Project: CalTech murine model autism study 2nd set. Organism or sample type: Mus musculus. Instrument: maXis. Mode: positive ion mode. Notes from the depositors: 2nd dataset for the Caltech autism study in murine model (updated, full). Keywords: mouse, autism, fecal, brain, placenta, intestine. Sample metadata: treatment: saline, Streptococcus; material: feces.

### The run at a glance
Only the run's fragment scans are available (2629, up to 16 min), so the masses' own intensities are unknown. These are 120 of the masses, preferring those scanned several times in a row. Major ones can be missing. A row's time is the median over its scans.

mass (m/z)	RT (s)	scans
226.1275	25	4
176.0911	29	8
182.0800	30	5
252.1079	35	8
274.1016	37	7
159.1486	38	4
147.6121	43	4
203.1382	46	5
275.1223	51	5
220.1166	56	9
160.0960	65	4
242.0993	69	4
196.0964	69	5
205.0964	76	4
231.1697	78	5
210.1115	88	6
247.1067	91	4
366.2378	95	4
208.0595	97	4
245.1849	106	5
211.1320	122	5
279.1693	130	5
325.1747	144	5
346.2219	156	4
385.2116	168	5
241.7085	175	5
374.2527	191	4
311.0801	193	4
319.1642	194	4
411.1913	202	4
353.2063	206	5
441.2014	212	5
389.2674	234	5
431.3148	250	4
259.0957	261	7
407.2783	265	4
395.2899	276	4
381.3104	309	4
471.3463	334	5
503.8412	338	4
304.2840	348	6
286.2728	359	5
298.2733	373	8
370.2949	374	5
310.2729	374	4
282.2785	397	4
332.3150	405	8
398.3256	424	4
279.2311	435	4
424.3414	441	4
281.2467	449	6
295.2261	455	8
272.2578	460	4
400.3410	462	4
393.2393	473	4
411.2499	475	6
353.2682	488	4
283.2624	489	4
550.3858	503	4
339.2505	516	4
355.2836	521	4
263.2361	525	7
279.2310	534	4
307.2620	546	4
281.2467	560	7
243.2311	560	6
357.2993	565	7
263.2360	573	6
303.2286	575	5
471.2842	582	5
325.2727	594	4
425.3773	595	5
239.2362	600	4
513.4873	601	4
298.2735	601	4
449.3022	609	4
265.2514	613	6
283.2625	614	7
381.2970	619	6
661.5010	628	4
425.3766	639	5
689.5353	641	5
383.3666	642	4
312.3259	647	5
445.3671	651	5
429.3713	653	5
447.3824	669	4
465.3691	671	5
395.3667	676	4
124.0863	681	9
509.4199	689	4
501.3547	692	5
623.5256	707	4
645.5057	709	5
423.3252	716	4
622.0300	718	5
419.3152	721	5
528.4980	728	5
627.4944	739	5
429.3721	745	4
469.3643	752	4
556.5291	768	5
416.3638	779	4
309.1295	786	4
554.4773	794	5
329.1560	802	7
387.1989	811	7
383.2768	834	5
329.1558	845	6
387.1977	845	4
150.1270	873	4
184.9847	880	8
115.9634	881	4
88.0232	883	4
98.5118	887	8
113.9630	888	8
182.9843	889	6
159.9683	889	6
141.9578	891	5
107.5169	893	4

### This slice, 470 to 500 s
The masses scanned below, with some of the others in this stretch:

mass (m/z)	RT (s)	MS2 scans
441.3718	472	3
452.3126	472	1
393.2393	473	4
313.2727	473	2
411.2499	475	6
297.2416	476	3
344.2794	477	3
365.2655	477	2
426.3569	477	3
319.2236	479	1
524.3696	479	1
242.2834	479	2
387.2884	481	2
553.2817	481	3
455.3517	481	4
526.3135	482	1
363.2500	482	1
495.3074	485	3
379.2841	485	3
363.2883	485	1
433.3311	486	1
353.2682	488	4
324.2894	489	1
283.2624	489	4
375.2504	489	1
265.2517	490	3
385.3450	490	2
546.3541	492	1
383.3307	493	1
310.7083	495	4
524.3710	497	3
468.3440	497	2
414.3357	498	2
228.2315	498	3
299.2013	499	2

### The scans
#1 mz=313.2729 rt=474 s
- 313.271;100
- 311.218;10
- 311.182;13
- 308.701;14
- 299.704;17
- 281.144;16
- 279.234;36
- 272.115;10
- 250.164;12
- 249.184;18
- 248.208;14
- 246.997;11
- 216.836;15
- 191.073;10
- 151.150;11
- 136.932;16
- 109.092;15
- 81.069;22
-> Ion formula probably C19H37O3+. Much of the strong signal is not assigned to this ion.

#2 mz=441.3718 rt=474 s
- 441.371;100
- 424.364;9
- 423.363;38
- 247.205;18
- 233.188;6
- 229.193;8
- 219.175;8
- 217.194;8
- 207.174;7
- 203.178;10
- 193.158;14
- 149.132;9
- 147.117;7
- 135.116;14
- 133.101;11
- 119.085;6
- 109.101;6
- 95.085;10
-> Ion formula C30H49O2+; adduct and structure open. (p = 1.00). Class: Prenol lipids.
Annotated peaks:
- 441.371: C30H49O2+ precursor
- 247.205: C17H27O+
- 233.188: C16H25O+
- 217.194: C16H25+
- 207.174: C14H23O+
- 203.178: C15H23+
- 193.158: C13H21O+
- 149.132: C11H17+
- 147.117: C11H15+
- 135.116: C10H15+
- 133.101: C10H13+
- 119.085: C9H11+
- 109.101: C8H13+
- 95.085: C7H11+

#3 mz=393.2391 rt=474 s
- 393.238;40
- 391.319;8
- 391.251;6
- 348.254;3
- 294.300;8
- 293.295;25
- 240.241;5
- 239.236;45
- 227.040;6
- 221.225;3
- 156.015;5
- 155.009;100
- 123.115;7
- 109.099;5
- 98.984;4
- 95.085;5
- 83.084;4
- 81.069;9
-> Ion formula probably C19H38O6P+. This scan alone may not settle the call. (p = 0.85).
Annotated peaks:
- 393.238: C19H38O6P+ precursor
- 239.236: C16H31O+
- 155.009: C3H8O5P+
- 98.984: H4O4P+
- 95.085: C7H11+
- 81.069: C6H9+

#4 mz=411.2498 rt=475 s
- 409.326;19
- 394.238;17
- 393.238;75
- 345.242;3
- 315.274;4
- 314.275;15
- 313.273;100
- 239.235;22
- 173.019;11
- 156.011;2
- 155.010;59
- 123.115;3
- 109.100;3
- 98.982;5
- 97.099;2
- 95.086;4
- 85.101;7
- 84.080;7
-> Likely the lipid LPA 16:0 (C19H39O7P, [M+H]+). (p = 0.79).
Annotated peaks:
- 393.238: C19H38O6P+ (loss of H2O)
- 313.273: C19H37O3+ (loss of H3PO4)
- 239.235: C16H31O+
- 155.010: C3H8O5P+
- 95.086: C7H11+
- 85.101: C6H13+

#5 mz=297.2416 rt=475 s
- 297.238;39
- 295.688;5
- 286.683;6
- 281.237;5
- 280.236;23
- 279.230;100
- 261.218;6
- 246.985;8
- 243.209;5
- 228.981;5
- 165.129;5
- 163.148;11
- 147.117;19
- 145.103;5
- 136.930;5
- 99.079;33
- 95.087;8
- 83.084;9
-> Ion formula C18H33O3+; adduct and structure open. This scan alone may not settle the call. (p = 0.98).
Annotated peaks:
- 297.238: C18H33O3+ precursor
- 279.230: C18H31O2+ (loss of H2O)
- 243.209: C18H27+ (loss of 3 H2O)
- 163.148: C12H19+
- 147.117: C11H15+
- 99.079: C6H11O+
- 83.084: C6H11+

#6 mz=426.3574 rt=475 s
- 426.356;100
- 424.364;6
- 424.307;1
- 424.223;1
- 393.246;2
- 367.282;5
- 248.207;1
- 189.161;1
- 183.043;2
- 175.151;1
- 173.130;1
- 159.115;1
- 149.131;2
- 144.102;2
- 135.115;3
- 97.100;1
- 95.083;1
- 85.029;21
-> Fragments are those of a acylcarnitine. Mass fits CAR 18:1, C25H47NO4, as [M+H]+.
Annotated peaks:
- 426.356: C25H48NO4+ precursor
- 367.282: C22H39O4+ (loss of C3H9N)
- 159.115: C12H15+
- 97.100: C7H13+
- 85.029: C4H5O2+

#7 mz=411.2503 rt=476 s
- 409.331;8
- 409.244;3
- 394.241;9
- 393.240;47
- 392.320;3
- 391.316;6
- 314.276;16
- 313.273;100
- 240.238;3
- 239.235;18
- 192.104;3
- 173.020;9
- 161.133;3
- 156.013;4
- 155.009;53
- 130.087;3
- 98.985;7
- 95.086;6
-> Ion formula probably C19H40O7P+. This ion alone may not settle the call. (p = 0.57).
Annotated peaks:
- 393.240: C19H38O6P+ (loss of H2O)
- 313.273: C19H37O3+ (loss of H3PO4)
- 239.235: C16H31O+
- 173.020: C3H10O6P+
- 155.009: C3H8O5P+
- 98.985: H4O4P+
- 95.086: C7H11+

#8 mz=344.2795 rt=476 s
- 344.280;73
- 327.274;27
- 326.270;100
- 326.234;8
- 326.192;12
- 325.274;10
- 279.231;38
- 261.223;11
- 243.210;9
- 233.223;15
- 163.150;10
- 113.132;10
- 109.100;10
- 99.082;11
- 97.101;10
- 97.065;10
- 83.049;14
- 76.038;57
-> Ion formula C19H38NO4+; adduct and structure open.

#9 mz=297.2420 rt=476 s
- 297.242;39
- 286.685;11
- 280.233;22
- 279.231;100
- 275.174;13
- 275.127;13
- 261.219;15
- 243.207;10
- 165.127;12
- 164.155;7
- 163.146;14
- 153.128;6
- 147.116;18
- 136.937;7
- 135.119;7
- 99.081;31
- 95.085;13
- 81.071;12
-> Ion formula C18H33O3+; adduct and structure open. This scan alone may not settle the call. (p = 0.98).
Annotated peaks:
- 297.242: C18H33O3+ precursor
- 279.231: C18H31O2+ (loss of H2O)
- 165.127: C11H17O+
- 153.128: C10H17O+
- 147.116: C11H15+
- 99.081: C6H11O+
- 95.085: C7H11+

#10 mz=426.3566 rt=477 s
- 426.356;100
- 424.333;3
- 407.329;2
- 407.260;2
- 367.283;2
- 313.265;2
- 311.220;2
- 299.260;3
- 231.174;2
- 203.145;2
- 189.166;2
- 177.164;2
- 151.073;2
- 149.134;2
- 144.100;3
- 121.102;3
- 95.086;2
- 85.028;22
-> Level 3: CAR 18:1 | C25H47NO4 | [M+H]+.
Annotated peaks:
- 426.356: C25H48NO4+ precursor
- 367.283: C22H39O4+ (loss of C3H9N)
- 311.220: C18H31O4+
- 231.174: C16H23O+
- 177.164: C13H21+
- 95.086: C7H11+
- 85.028: C4H5O2+

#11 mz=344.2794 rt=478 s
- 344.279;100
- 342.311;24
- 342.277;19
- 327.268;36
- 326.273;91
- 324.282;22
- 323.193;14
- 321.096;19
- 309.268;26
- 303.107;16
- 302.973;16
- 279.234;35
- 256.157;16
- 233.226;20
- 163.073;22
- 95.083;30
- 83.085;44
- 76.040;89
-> Ion formula C19H38NO4+; adduct and structure open.

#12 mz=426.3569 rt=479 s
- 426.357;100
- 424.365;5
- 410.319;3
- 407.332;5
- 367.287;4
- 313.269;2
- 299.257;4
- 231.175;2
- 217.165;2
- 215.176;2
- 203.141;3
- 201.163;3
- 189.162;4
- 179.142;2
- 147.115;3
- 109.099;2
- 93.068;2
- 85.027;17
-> Ion formula probably C25H48NO4+.

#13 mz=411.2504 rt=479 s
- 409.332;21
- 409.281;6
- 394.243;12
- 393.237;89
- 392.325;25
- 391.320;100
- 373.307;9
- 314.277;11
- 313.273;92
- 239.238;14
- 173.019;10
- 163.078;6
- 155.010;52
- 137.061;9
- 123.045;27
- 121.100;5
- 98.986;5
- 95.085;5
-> Ion formula C19H40O7P+; adduct and structure open. This scan alone may not settle the call. (p = 0.96).
Annotated peaks:
- 393.237: C19H38O6P+ (loss of H2O)
- 313.273: C19H37O3+ (loss of H3PO4)
- 155.010: C3H8O5P+
- 121.100: C9H13+
- 95.085: C7H11+

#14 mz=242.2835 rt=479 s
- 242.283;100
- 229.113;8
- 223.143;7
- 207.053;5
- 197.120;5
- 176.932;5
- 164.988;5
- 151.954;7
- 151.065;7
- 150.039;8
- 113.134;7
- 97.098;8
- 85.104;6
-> Ion formula C16H36N+; adduct and structure open.

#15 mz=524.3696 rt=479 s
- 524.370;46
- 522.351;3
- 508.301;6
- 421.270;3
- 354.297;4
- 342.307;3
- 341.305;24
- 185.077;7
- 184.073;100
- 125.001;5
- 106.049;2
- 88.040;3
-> Ion formula C26H55NO7P+; adduct and structure open. (p = 1.00).
Annotated peaks:
- 524.370: C26H55NO7P+ precursor
- 354.297: C21H40NO3+
- 341.305: C21H41O3+
- 184.073: C5H15NO4P+

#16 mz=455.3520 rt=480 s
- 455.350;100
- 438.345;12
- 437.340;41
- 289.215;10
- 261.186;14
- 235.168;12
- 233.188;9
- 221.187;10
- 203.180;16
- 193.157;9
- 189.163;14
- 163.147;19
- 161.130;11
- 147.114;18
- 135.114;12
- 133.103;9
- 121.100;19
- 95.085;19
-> Ion formula C30H47O3+; adduct and structure open. (p = 1.00).
Annotated peaks:
- 455.350: C30H47O3+ precursor
- 437.340: C30H45O2+ (loss of H2O)
- 289.215: C19H29O2+
- 235.168: C15H23O2+
- 233.188: C16H25O+
- 203.180: C15H23+
- 193.157: C13H21O+
- 189.163: C14H21+
- 163.147: C12H19+
- 121.100: C9H13+
- 95.085: C7H11+

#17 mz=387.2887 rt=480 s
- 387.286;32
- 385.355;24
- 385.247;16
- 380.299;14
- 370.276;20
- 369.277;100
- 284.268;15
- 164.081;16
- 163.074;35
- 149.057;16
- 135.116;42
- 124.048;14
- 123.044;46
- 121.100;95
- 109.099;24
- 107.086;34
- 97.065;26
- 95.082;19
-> Mass differences fit H2O to 369.277. Small ions: 135.116 C10H15+, 121.100 C9H13+, 107.086 C8H11+.

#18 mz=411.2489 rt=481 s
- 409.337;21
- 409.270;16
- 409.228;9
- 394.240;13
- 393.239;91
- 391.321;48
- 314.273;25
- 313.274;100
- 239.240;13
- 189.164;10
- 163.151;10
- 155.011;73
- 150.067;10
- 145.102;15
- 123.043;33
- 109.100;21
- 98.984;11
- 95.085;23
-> A weak lead: LPA 16:0, C19H39O7P, [M+H]+. (p = 0.70).
Annotated peaks:
- 393.239: C19H38O6P+ (loss of H2O)
- 313.274: C19H37O3+ (loss of H3PO4)
- 189.164: C14H21+
- 145.102: C11H13+
- 123.043: C7H7O2+
- 109.100: C8H13+
- 98.984: H4O4P+
- 95.085: C7H11+

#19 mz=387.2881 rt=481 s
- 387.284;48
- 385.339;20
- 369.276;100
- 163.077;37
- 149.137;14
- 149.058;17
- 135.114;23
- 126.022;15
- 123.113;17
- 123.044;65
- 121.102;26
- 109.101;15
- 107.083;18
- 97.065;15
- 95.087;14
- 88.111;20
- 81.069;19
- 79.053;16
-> Ion formula C25H39O3+; adduct and structure open. (p = 0.99).
Annotated peaks:
- 387.284: C25H39O3+ precursor
- 369.276: C25H37O2+ (loss of H2O)
- 149.058: C9H9O2+
- 123.044: C7H7O2+
- 121.102: C9H13+
- 109.101: C8H13+
- 81.069: C6H9+
- 79.053: C6H7+

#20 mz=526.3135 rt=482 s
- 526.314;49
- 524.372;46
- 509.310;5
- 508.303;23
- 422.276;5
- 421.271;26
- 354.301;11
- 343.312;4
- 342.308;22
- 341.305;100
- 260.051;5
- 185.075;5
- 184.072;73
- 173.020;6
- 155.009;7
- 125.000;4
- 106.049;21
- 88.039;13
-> Lipid LPS 18:0 (C24H48NO9P, [M+H]+); chains and positions are not fixed. (p = 0.95).
Annotated peaks:
- 526.314: C24H49NO9P+ precursor
- 508.303: C24H47NO8P+ (loss of H2O)
- 421.271: C21H42O6P+
- 341.305: C21H41O3+
- 260.051: C6H15NO8P+
- 184.072: C5H15NO4P+
- 173.020: C3H10O6P+
- 155.009: C3H8O5P+
- 106.049: C3H8NO3+
- 88.039: C3H6NO2+

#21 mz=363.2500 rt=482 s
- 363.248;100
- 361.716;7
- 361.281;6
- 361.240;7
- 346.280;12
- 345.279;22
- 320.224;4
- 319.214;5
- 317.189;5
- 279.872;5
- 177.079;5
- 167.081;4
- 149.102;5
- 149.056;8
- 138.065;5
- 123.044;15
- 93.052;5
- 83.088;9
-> Small ions: 138.065 C6H8N3O+, 123.044 C7H7O2+.

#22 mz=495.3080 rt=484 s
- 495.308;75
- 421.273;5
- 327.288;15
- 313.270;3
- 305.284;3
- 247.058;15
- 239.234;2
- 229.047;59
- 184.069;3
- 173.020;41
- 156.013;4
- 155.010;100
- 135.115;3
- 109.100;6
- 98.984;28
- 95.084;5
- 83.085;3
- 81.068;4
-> Likely the lipid LPG O-18:2 (C24H47O8P, [M+H]+). (p = 0.74).
Annotated peaks:
- 495.308: C24H48O8P+ precursor
- 327.288: C20H39O3+
- 247.058: C6H16O8P+
- 229.047: C6H14O7P+
- 173.020: C3H10O6P+
- 155.010: C3H8O5P+
- 98.984: H4O4P+
- 95.084: C7H11+

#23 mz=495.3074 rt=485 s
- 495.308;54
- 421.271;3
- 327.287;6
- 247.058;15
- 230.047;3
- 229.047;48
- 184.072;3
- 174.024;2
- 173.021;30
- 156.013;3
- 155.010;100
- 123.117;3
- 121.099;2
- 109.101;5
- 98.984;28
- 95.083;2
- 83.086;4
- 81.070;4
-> Likely the lipid LPG O-18:2 (C24H47O8P, [M+H]+). (p = 0.75).
Annotated peaks:
- 495.308: C24H48O8P+ precursor
- 327.287: C20H39O3+
- 247.058: C6H16O8P+
- 229.047: C6H14O7P+
- 173.021: C3H10O6P+
- 155.010: C3H8O5P+
- 109.101: C8H13+
- 98.984: H4O4P+
- 81.070: C6H9+

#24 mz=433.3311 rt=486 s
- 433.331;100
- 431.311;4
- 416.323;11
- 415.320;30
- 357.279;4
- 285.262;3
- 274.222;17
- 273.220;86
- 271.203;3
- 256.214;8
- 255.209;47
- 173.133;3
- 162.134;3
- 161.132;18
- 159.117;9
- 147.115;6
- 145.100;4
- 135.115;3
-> C27H45O4+; most likely C27H44O4 as [M+H]+. No structure assigned. (p = 0.97).
Annotated peaks:
- 433.331: C27H45O4+ precursor
- 415.320: C27H43O3+ (loss of H2O)
- 357.279: C24H37O2+ (loss of C3H8O2)
- 273.220: C19H29O+
- 255.209: C19H27+
- 161.132: C12H17+
- 159.117: C12H15+

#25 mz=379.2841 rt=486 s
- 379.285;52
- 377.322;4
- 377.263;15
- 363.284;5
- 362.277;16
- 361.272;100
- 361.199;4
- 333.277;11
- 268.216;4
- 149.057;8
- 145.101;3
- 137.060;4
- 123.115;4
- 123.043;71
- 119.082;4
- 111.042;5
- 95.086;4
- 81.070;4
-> C23H39O4+; most likely C23H38O4 as [M+H]+. No structure assigned. (p = 0.95).
Annotated peaks:
- 379.285: C23H39O4+ precursor
- 361.272: C23H37O3+ (loss of H2O)
- 333.277: C22H37O2+ (loss of CH2O2)
- 137.060: C8H9O2+
- 123.043: C7H7O2+
- 81.070: C6H9+
Candidates for C23H38O4 [M+H]+, with the chance of each:
- 17-(3,5-dihydroxyphenyl)heptadecanoic acid, O=C(O)CCCCCCCCCCCCCCCCc1cc(O)cc(O)c1 (in silico) 0.10
- something else 0.90

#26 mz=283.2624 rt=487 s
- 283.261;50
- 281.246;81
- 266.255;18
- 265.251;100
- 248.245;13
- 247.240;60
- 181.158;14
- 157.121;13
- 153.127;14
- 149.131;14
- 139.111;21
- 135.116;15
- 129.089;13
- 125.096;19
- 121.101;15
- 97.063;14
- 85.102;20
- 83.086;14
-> Ion formula C18H35O2+; adduct and structure open. (p = 1.00).
Annotated peaks:
- 283.261: C18H35O2+ precursor
- 265.251: C18H33O+ (loss of H2O)
- 247.240: C18H31+ (loss of 2 H2O)
- 181.158: C12H21O+
- 157.121: C9H17O2+
- 153.127: C10H17O+
- 149.131: C11H17+
- 139.111: C9H15O+
- 135.116: C10H15+
- 125.096: C8H13O+
- 121.101: C9H13+
- 85.102: C6H13+
- 83.086: C6H11+

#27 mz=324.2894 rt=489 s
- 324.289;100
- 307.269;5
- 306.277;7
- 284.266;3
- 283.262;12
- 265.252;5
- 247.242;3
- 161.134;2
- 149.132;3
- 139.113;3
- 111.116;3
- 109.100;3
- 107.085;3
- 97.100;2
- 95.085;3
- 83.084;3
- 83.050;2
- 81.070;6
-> Ion formula C20H38NO2+; adduct and structure open. (p = 1.00).
Annotated peaks:
- 324.289: C20H38NO2+ precursor
- 306.277: C20H36NO+ (loss of H2O)
- 283.262: C18H35O2+ (loss of C2H3N)
- 265.252: C18H33O+ (loss of C2H5NO)
- 149.132: C11H17+
- 111.116: C8H15+
- 107.085: C8H11+
- 97.100: C7H13+
- 95.085: C7H11+
- 83.050: C5H7O+
- 81.070: C6H9+

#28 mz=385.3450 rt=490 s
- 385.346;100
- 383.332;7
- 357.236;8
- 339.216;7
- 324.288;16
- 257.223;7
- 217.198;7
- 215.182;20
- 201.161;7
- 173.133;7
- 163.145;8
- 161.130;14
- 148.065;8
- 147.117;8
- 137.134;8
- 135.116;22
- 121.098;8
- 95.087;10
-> Ion formula C27H45O+; adduct and structure open.

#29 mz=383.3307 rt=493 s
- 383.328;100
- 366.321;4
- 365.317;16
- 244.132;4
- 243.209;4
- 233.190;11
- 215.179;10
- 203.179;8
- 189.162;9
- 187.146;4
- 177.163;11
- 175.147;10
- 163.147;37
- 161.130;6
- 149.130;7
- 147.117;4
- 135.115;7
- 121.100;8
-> Ion formula C27H43O+; adduct and structure open. (p = 1.00).
Annotated peaks:
- 383.328: C27H43O+ precursor
- 365.317: C27H41+ (loss of H2O)
- 243.209: C18H27+
- 233.190: C16H25O+
- 215.179: C16H23+
- 203.179: C15H23+
- 177.163: C13H21+
- 175.147: C13H19+
- 163.147: C12H19+
- 147.117: C11H15+
- 121.100: C9H13+

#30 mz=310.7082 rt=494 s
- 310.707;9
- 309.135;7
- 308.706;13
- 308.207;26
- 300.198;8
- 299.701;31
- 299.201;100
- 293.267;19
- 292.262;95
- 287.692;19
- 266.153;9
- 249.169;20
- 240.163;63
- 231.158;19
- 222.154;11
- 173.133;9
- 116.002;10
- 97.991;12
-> Unassigned.

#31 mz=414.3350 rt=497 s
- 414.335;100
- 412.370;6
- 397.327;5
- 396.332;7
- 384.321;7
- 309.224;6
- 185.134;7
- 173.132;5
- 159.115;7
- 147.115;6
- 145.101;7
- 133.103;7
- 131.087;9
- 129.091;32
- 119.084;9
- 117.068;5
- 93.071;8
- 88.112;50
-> Ion formula C27H44NO2+; adduct and structure open. (p = 0.97).
Annotated peaks:
- 414.335: C27H44NO2+ precursor
- 173.132: C13H17+
- 159.115: C12H15+
- 145.101: C11H13+
- 129.091: C7H13O2+
- 88.112: C5H14N+

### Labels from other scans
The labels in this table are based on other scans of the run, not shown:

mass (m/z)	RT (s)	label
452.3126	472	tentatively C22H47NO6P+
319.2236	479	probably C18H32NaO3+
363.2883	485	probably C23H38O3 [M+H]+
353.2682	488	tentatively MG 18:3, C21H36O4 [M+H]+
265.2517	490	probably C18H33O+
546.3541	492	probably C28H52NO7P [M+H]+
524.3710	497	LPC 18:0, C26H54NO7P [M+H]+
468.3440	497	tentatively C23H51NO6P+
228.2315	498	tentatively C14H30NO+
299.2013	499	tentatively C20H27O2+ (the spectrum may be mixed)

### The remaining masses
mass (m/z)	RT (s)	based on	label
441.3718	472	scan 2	C30H49O2+
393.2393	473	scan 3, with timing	probably [M+H-H2O]+ of the molecule that gives 411.2499 (likely LPA 16:0)
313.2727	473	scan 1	tentatively C19H37O3+ (the spectrum may be mixed)
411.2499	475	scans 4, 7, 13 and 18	likely LPA 16:0, C19H39O7P [M+H]+
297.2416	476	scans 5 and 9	probably C18H33O3+
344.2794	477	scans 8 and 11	probably C19H38NO4+
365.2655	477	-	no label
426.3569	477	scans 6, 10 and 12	CAR 18:1, C25H47NO4 [M+H]+
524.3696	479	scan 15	C26H55NO7P+
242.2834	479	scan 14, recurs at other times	probably C16H36N+ (perhaps background, or a peak's tail)
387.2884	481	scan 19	C25H39O3+
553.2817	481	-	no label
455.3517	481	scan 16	C30H47O3+
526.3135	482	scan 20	LPS 18:0, C24H48NO9P [M+H]+
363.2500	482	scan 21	no label
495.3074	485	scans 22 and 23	likely LPG O-18:2, C24H47O8P [M+H]+
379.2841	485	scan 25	probably C23H38O4 [M+H]+
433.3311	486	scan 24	probably C27H44O4 [M+H]+
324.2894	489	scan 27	C20H38NO2+
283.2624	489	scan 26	C18H35O2+
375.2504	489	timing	probably [M+Na]+ of the molecule that gives 353.2682 (tentatively MG 18:3)
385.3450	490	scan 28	probably C27H45O+
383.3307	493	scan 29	C27H43O+
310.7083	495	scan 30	no label
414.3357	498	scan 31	C27H44NO2+

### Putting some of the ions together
- At 475 s, 2 masses probably come from one molecule, likely LPA 16:0 (C19H39O7P): 411.2499 [M+H]+ and 393.2393 [M+H-H2O]+.
- At 488 s, 2 masses probably come from one molecule, tentatively MG 18:3 (C21H36O4): 353.2682 [M+H]+ and 375.2504 [M+Na]+.